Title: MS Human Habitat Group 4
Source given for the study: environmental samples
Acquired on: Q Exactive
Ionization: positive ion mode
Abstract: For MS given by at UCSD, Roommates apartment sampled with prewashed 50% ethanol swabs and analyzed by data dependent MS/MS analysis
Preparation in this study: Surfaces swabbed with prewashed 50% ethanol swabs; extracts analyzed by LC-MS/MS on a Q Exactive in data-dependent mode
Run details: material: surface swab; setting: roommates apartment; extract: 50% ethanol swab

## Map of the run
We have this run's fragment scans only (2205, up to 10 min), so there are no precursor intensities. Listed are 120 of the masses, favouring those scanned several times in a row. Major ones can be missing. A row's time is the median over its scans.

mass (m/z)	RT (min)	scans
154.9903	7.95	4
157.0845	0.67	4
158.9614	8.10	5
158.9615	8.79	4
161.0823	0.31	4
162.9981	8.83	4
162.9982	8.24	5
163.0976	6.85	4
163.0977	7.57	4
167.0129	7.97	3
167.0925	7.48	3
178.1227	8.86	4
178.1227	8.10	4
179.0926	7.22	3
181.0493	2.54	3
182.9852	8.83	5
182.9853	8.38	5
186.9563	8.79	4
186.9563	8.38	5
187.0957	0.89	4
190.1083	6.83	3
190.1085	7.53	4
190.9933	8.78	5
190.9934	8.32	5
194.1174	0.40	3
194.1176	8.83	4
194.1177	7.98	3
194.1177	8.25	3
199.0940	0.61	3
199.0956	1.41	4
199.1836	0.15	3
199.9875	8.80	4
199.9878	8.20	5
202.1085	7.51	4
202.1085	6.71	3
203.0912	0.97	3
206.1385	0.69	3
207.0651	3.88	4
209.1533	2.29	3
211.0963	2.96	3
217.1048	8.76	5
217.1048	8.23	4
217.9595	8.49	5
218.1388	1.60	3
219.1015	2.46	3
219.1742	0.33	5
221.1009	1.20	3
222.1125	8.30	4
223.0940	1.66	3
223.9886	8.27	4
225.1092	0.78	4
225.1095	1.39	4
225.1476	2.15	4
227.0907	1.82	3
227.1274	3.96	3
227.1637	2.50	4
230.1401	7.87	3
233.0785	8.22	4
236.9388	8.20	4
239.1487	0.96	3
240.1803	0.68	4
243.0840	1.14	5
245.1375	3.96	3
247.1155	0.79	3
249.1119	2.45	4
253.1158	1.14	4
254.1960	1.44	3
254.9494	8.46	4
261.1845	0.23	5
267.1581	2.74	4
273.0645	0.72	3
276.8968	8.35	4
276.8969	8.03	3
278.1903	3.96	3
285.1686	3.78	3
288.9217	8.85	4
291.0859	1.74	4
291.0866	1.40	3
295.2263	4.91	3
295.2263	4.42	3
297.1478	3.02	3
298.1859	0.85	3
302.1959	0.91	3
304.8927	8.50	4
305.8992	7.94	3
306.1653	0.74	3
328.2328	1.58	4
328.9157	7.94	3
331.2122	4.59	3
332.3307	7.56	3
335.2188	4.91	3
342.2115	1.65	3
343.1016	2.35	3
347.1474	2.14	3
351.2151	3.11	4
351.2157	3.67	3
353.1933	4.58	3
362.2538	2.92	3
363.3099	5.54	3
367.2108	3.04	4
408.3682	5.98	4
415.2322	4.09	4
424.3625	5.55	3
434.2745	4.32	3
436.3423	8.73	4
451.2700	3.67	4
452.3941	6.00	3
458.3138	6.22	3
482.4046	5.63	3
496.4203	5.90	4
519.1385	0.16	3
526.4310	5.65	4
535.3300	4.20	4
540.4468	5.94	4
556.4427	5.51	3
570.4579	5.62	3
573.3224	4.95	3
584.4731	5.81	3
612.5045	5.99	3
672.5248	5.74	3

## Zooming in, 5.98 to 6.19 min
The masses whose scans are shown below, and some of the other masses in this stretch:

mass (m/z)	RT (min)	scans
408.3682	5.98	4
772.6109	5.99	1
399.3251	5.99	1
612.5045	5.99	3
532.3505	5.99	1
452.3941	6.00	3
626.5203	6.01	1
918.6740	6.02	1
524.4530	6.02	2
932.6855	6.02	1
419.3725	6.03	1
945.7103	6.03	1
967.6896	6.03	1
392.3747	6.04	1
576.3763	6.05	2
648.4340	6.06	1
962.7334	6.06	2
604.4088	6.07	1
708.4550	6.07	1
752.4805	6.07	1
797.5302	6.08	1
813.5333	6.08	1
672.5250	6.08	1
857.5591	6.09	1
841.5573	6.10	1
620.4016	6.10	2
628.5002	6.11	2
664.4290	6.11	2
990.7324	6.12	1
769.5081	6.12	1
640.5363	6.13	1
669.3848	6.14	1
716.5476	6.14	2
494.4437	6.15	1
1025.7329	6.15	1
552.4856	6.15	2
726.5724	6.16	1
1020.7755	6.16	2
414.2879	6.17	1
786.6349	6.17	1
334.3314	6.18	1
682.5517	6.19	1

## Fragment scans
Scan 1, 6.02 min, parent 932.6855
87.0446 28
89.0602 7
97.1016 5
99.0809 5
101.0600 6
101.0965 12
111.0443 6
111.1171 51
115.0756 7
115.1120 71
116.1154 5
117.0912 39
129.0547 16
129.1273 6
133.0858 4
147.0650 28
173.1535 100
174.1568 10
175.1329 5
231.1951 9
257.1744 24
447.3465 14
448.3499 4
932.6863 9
Ion formula probably C47H98NO16+. Another ion of the same compound would help confirm this. (p = 0.53).
Fragment ions:
m/z 932.6863 C47H98NO16+ (precursor)
m/z 447.3465 C28H47O4+
m/z 257.1744 C14H25O4+
m/z 231.1951 C13H27O3+
m/z 175.1329 C9H19O3+
m/z 173.1535 C10H21O2+
m/z 147.0650 C6H11O4+
m/z 129.1273 C8H17O+
m/z 129.0547 C6H9O3+
m/z 117.0912 C6H13O2+
m/z 115.1120 C7H15O+
m/z 115.0756 C6H11O2+
m/z 111.1171 C8H15+
m/z 111.0443 C6H7O2+
m/z 101.0965 C6H13O+
m/z 101.0600 C5H9O2+
m/z 99.0809 C6H11O+
m/z 97.1016 C7H13+
m/z 89.0602 C4H9O2+
m/z 87.0446 C4H7O2+

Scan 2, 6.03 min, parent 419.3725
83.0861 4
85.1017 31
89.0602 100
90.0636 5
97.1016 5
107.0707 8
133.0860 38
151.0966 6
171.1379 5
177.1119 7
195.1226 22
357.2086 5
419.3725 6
Tentatively 2-[2-[2-(2-hexadecoxyethoxy)ethoxy]ethoxy]ethanol, CCCCCCCCCCCCCCCCOCCOCCOCCOCCO or a related isomer (C24H50O5, [M+H]+). (p = 0.66). Likely class: Organooxygen compounds.
Fragment ions:
m/z 419.3725 C24H51O5+ (precursor)
m/z 195.1226 C8H19O5+
m/z 171.1379 C10H19O2+
m/z 151.0966 C6H15O4+
m/z 107.0707 C4H11O3+
m/z 97.1016 C7H13+
m/z 85.1017 C6H13+
m/z 83.0861 C6H11+

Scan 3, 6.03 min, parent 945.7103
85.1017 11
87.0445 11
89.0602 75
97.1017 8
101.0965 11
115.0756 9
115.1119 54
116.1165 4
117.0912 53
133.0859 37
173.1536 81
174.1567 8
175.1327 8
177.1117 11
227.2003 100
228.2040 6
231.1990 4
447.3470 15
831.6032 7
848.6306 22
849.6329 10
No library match. No confident formula. Low-mass fragments fit 117.0912 C6H13O2+, 115.1119 C7H15O+, 115.0756 C6H11O2+, 101.0965 C6H13O+, 97.1017 C7H13+, 89.0602 C4H9O2+, 87.0445 C4H7O2+, 85.1017 C6H13+. Commonly read as 89.0602 (polyethylene glycol unit), though other structures fit.

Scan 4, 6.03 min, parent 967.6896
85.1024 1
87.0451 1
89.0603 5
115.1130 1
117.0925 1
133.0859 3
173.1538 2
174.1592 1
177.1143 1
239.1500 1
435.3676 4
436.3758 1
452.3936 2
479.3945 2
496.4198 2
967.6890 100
Ion formula probably C49H100NaO16+. Another ion of the same compound would help confirm this. (p = 0.69).
Fragment ions:
m/z 967.6890 C49H100NaO16+ (precursor)
m/z 479.3945 C26H55O7+
m/z 435.3676 C24H51O6+
m/z 239.1500 C10H23O6+
m/z 173.1538 C10H21O2+
m/z 89.0603 C4H9O2+
m/z 87.0451 C4H7O2+

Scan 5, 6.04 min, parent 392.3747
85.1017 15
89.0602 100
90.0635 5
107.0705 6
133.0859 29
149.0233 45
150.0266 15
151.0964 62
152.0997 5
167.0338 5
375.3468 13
Ion formula probably C22H50NO4+. (p = 0.70).
Fragment ions:
m/z 375.3468 C22H47O4+ loss of NH3
m/z 151.0964 C6H15O4+
m/z 107.0705 C4H11O3+
m/z 85.1017 C6H13+
Structure candidates for C22H46O4 [M+NH4]+, most likely first:
0.23 2-[2-(2-hexadecoxyethoxy)ethoxy]ethanol, CCCCCCCCCCCCCCCCOCCOCCOCCO
0.77 not listed

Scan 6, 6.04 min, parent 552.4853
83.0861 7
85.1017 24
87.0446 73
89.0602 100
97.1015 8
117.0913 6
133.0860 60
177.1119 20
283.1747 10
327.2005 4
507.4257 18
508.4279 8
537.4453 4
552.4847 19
Tentatively CCCCCCCCCCCCCCCCCCOCCOCCOCCOCCOCCOCCO or a related isomer (C30H62O7, [M+NH4]+). (p = 0.68). Likely class: Organooxygen compounds.
Fragment ions:
m/z 552.4847 C30H66NO7+ (precursor)
m/z 507.4257 C28H59O7+ loss of C2H7N
m/z 283.1747 C12H27O7+
m/z 117.0913 C6H13O2+
m/z 97.1015 C7H13+
m/z 87.0446 C4H7O2+
m/z 85.1017 C6H13+
m/z 83.0861 C6H11+

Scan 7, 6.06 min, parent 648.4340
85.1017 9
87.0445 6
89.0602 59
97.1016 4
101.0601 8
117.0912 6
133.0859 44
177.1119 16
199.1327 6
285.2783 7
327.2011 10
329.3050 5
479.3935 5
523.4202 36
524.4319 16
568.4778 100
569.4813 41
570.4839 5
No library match. No confident formula. Mass differences fit SO3 to 568.4778. Low-mass fragments fit 117.0912 C6H13O2+, 101.0601 C5H9O2+, 89.0602 C4H9O2+, 87.0445 C4H7O2+, 85.1017 C6H13+. Commonly read as 89.0602 (polyethylene glycol unit), though other structures fit.

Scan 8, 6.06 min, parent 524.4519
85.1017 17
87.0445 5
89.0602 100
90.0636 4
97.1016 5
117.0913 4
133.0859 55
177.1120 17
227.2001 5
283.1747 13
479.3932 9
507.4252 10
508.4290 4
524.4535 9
Tentatively CCCCCCCCCCCCCCCCOCCOCCOCCOCCOCCOCCO or a related isomer (C28H58O7, [M+NH4]+). (p = 0.57). Likely class: Organooxygen compounds.
Fragment ions:
m/z 524.4535 C28H62NO7+ (precursor)
m/z 507.4252 C28H59O7+ loss of NH3
m/z 479.3932 C26H55O7+ loss of C2H7N
m/z 283.1747 C12H27O7+
m/z 227.2001 C14H27O2+
m/z 117.0913 C6H13O2+
m/z 97.1016 C7H13+
m/z 87.0445 C4H7O2+
m/z 85.1017 C6H13+

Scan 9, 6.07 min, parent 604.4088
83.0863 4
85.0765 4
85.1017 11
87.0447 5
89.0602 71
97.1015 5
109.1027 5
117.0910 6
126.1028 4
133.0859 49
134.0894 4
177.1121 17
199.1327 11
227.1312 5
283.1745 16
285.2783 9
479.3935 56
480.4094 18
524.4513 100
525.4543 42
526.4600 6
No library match. No confident formula. Low-mass fragments fit 89.0602 C4H9O2+, 87.0447 C4H7O2+, 85.1017 C6H13+. Commonly read as 89.0602 (polyethylene glycol unit), though other structures fit.

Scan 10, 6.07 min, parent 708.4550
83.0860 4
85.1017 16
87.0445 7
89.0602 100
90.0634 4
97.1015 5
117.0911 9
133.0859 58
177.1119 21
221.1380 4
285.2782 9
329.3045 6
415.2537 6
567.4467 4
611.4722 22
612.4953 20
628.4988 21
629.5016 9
Ion C32H70NO13S+, likely [M+NH4]+ of C32H66O13S; structure open. (p = 0.87). Likely class: Organic sulfuric acids and derivatives.
Fragment ions:
m/z 611.4722 C32H67O10+ loss of H3NO3S
m/z 567.4467 C30H63O9+
m/z 415.2537 C18H39O10+
m/z 329.3045 C20H41O3+
m/z 285.2782 C18H37O2+
m/z 221.1380 C10H21O5+
m/z 177.1119 C8H17O4+
m/z 117.0911 C6H13O2+
m/z 97.1015 C7H13+
m/z 89.0602 C4H9O2+
m/z 87.0445 C4H7O2+
m/z 85.1017 C6H13+
m/z 83.0860 C6H11+
Structure candidates for C32H66O13S [M+NH4]+, most likely first:
0.50 CCCCCCCCCCCCCCOCCOCCOCCOCCOCCOCCOCCOCCOCCOS(=O)(=O)O
0.50 not listed

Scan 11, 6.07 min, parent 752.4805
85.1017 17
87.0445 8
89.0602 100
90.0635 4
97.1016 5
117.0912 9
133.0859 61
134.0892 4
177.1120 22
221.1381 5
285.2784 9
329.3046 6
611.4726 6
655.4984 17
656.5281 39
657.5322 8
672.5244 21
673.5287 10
Tentatively CCCCCCCCCCCCCCOCCOCCOCCOCCOCCOCCOCCOCCOCCOCCOS(=O)(=O)O or a related isomer (C34H70O14S, [M+NH4]+). (p = 0.55).
Fragment ions:
m/z 655.4984 C34H71O11+ loss of H3NO3S
m/z 611.4726 C32H67O10+
m/z 329.3046 C20H41O3+
m/z 285.2784 C18H37O2+
m/z 221.1381 C10H21O5+
m/z 177.1120 C8H17O4+
m/z 117.0912 C6H13O2+
m/z 97.1016 C7H13+
m/z 89.0602 C4H9O2+
m/z 87.0445 C4H7O2+
m/z 85.1017 C6H13+

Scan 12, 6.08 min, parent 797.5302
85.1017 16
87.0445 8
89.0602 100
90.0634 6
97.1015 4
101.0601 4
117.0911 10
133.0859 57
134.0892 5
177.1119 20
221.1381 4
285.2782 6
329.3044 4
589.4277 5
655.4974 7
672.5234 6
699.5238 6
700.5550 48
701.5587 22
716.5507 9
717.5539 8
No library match. No confident formula. Low-mass fragments fit 117.0911 C6H13O2+, 89.0602 C4H9O2+, 87.0445 C4H7O2+, 85.1017 C6H13+. Commonly read as 89.0602 (polyethylene glycol unit), though other structures fit.

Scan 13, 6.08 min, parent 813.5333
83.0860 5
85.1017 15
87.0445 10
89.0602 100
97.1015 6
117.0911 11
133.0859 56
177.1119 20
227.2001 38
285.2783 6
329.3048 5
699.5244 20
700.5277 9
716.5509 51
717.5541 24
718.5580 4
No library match. No confident formula. Low-mass fragments fit 117.0911 C6H13O2+, 97.1015 C7H13+, 89.0602 C4H9O2+, 87.0445 C4H7O2+, 85.1017 C6H13+. Commonly read as 89.0602 (polyethylene glycol unit), though other structures fit.

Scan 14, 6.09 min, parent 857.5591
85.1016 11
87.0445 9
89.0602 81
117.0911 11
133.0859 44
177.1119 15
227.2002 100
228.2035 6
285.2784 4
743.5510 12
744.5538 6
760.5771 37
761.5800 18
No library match. No confident formula. Low-mass fragments fit 117.0911 C6H13O2+, 89.0602 C4H9O2+, 87.0445 C4H7O2+, 85.1016 C6H13+. Commonly read as 89.0602 (polyethylene glycol unit), though other structures fit.

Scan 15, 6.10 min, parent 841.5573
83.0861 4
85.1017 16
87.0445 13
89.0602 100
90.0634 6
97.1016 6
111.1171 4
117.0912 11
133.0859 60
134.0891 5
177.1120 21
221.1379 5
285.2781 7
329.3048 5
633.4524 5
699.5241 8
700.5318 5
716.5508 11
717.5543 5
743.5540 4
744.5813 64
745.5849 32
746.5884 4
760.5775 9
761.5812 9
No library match. No confident formula. Low-mass fragments fit 117.0912 C6H13O2+, 97.1016 C7H13+, 89.0602 C4H9O2+, 87.0445 C4H7O2+, 85.1017 C6H13+. Commonly read as 89.0602 (polyethylene glycol unit), though other structures fit.

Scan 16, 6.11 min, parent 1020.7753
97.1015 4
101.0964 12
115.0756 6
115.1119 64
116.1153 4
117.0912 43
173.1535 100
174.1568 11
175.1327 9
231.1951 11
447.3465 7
Ion formula probably C52H110NO17+. (p = 0.64).
Fragment ions:
m/z 447.3465 C28H47O4+
m/z 231.1951 C13H27O3+
m/z 175.1327 C9H19O3+
m/z 173.1535 C10H21O2+
m/z 117.0912 C6H13O2+
m/z 115.1119 C7H15O+
m/z 115.0756 C6H11O2+
m/z 101.0964 C6H13O+
m/z 97.1015 C7H13+
Structure candidates for C52H106O17 [M+NH4]+, most likely first:
0.48 CCCCOCC(C)OCC(C)OCC(C)OCC(C)OCC(C)OCC(C)OCC(C)OCC(C)OCC(C)OCC(C)OCC(C)OCC(C)OCC(C)OCC(C)OCC(C)OCC(C)O
0.52 not listed

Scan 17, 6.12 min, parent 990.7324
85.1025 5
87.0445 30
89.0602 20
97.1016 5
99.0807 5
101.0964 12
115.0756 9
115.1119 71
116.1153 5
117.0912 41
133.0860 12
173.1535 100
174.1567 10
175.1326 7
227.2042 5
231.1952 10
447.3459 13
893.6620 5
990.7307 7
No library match. No confident formula. Low-mass fragments fit 117.0912 C6H13O2+, 115.1119 C7H15O+, 115.0756 C6H11O2+, 101.0964 C6H13O+, 99.0807 C6H11O+, 97.1016 C7H13+, 89.0602 C4H9O2+, 87.0445 C4H7O2+. Commonly read as 89.0602 (polyethylene glycol unit), though other structures fit.

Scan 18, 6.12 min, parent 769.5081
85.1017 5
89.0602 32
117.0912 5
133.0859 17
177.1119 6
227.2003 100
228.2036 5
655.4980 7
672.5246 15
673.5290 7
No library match. No confident formula. Low-mass fragments fit 117.0912 C6H13O2+, 89.0602 C4H9O2+. Commonly read as 89.0602 (polyethylene glycol unit), though other structures fit.

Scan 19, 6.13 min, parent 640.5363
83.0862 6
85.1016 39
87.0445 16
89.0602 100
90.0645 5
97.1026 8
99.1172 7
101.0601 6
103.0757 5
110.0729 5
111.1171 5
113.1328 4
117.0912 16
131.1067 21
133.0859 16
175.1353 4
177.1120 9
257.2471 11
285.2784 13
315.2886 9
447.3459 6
Ion C34H74NO9+, likely [M+NH4]+ of C34H70O9; structure open. (p = 0.95). Likely class: Organooxygen compounds.
Fragment ions:
m/z 315.2886 C19H39O3+
m/z 285.2784 C18H37O2+
m/z 257.2471 C16H33O2+
m/z 131.1067 C7H15O2+
m/z 117.0912 C6H13O2+
m/z 113.1328 C8H17+
m/z 111.1171 C8H15+
m/z 103.0757 C5H11O2+
m/z 101.0601 C5H9O2+
m/z 99.1172 C7H15+
m/z 87.0445 C4H7O2+
m/z 85.1016 C6H13+
m/z 83.0862 C6H11+
Structure candidates for C34H70O9 [M+NH4]+, most likely first:
0.10 CCCCCCCCCCCCOCC(C)OCC(C)OCC(C)OCC(C)OCC(C)OCC(C)OCCOCCO
0.90 not listed

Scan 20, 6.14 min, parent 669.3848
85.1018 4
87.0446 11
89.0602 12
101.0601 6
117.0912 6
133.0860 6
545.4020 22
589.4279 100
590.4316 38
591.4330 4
Tentatively CCCCCCCCCCCCCCOCCOCCOCCOCCOCCOCCOCCOCCOS(=O)(=O)O or a related isomer (C30H62O12S, [M+Na]+). (p = 0.60).
Fragment ions:
m/z 589.4279 C30H62NaO9+ loss of SO3
m/z 545.4020 C28H58NaO8+
m/z 117.0912 C6H13O2+
m/z 101.0601 C5H9O2+
m/z 89.0602 C4H9O2+
m/z 87.0446 C4H7O2+
m/z 85.1018 C6H13+

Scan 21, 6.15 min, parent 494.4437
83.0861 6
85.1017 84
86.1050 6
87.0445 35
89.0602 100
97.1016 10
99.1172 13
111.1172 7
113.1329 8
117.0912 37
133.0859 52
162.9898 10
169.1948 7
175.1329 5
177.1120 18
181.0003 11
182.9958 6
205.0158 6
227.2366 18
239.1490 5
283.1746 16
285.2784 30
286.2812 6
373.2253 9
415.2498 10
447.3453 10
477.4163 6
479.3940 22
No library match. No confident formula. Low-mass fragments fit 169.1948 C12H25+, 117.0912 C6H13O2+, 113.1329 C8H17+, 111.1172 C8H15+, 99.1172 C7H15+, 97.1016 C7H13+, 89.0602 C4H9O2+, 87.0445 C4H7O2+, 85.1017 C6H13+, 83.0861 C6H11+. Commonly read as 89.0602 (polyethylene glycol unit), though other structures fit.

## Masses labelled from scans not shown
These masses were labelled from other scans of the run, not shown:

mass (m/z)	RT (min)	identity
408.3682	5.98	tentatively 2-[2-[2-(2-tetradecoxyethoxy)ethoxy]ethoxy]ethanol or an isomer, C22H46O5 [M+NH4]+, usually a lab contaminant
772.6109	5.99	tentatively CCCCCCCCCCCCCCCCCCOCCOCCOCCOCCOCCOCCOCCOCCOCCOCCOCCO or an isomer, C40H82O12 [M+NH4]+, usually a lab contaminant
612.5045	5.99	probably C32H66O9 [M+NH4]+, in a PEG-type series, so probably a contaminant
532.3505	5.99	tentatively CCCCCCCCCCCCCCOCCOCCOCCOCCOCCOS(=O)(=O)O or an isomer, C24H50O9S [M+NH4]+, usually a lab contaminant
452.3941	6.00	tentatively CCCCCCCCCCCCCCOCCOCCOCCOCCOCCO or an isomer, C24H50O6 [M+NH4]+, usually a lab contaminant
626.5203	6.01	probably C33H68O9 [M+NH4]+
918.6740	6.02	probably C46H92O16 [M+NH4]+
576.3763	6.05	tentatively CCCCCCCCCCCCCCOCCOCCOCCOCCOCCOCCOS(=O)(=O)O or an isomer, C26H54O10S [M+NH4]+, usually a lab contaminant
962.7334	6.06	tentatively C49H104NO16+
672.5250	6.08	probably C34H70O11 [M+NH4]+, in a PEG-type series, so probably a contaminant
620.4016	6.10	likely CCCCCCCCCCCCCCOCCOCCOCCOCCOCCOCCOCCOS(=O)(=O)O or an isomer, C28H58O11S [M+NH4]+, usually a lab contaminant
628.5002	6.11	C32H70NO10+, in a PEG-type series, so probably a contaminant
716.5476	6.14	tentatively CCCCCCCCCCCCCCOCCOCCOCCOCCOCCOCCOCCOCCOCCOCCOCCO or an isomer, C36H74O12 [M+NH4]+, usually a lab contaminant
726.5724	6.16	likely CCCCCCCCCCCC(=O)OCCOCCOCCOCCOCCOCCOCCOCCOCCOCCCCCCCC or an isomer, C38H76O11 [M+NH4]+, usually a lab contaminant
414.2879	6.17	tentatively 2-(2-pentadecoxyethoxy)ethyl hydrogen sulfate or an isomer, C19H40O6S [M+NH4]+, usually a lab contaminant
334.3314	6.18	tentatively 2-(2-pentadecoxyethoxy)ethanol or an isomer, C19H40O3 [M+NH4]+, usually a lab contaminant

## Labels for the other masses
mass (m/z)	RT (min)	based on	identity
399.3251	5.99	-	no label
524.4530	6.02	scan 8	tentatively CCCCCCCCCCCCCCCCOCCOCCOCCOCCOCCOCCO or an isomer, C28H58O7 [M+NH4]+, usually a lab contaminant
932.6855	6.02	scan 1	tentatively C47H98NO16+
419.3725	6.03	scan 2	tentatively 2-[2-[2-(2-hexadecoxyethoxy)ethoxy]ethoxy]ethanol or an isomer, C24H50O5 [M+H]+, usually a lab contaminant
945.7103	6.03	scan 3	no label
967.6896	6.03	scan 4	tentatively C49H100NaO16+
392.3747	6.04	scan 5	tentatively C22H50NO4+
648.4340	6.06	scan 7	no label
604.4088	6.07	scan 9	no label
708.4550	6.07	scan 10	probably C32H66O13S [M+NH4]+, in a PEG-type series, so probably a contaminant
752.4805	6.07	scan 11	tentatively CCCCCCCCCCCCCCOCCOCCOCCOCCOCCOCCOCCOCCOCCOCCOS(=O)(=O)O or an isomer, C34H70O14S [M+NH4]+, usually a lab contaminant
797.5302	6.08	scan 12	no label
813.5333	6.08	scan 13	no label
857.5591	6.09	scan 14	no label
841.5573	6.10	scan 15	no label
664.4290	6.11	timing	probably [M+NH4]+ of the molecule that gives 669.3848 (C30H62O12S), usually a lab contaminant
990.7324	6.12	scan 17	no label
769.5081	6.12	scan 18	no label
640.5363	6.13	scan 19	probably C34H70O9 [M+NH4]+
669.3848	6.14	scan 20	tentatively CCCCCCCCCCCCCCOCCOCCOCCOCCOCCOCCOCCOCCOS(=O)(=O)O or an isomer, C30H62O12S [M+Na]+, usually a lab contaminant
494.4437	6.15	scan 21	no label
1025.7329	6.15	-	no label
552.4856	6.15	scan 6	tentatively CCCCCCCCCCCCCCCCCCOCCOCCOCCOCCOCCOCCO or an isomer, C30H62O7 [M+NH4]+, usually a lab contaminant
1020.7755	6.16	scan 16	tentatively C52H110NO17+
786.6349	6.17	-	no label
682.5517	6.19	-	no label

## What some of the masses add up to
- At 6.14 min, 2 masses probably come from one molecule, tentatively CCCCCCCCCCCCCCOCCOCCOCCOCCOCCOCCOCCOCCOS(=O)(=O)O or an isomer (C30H62O12S), usually a lab contaminant: 669.3848 [M+Na]+ and 664.4290 [M+NH4]+.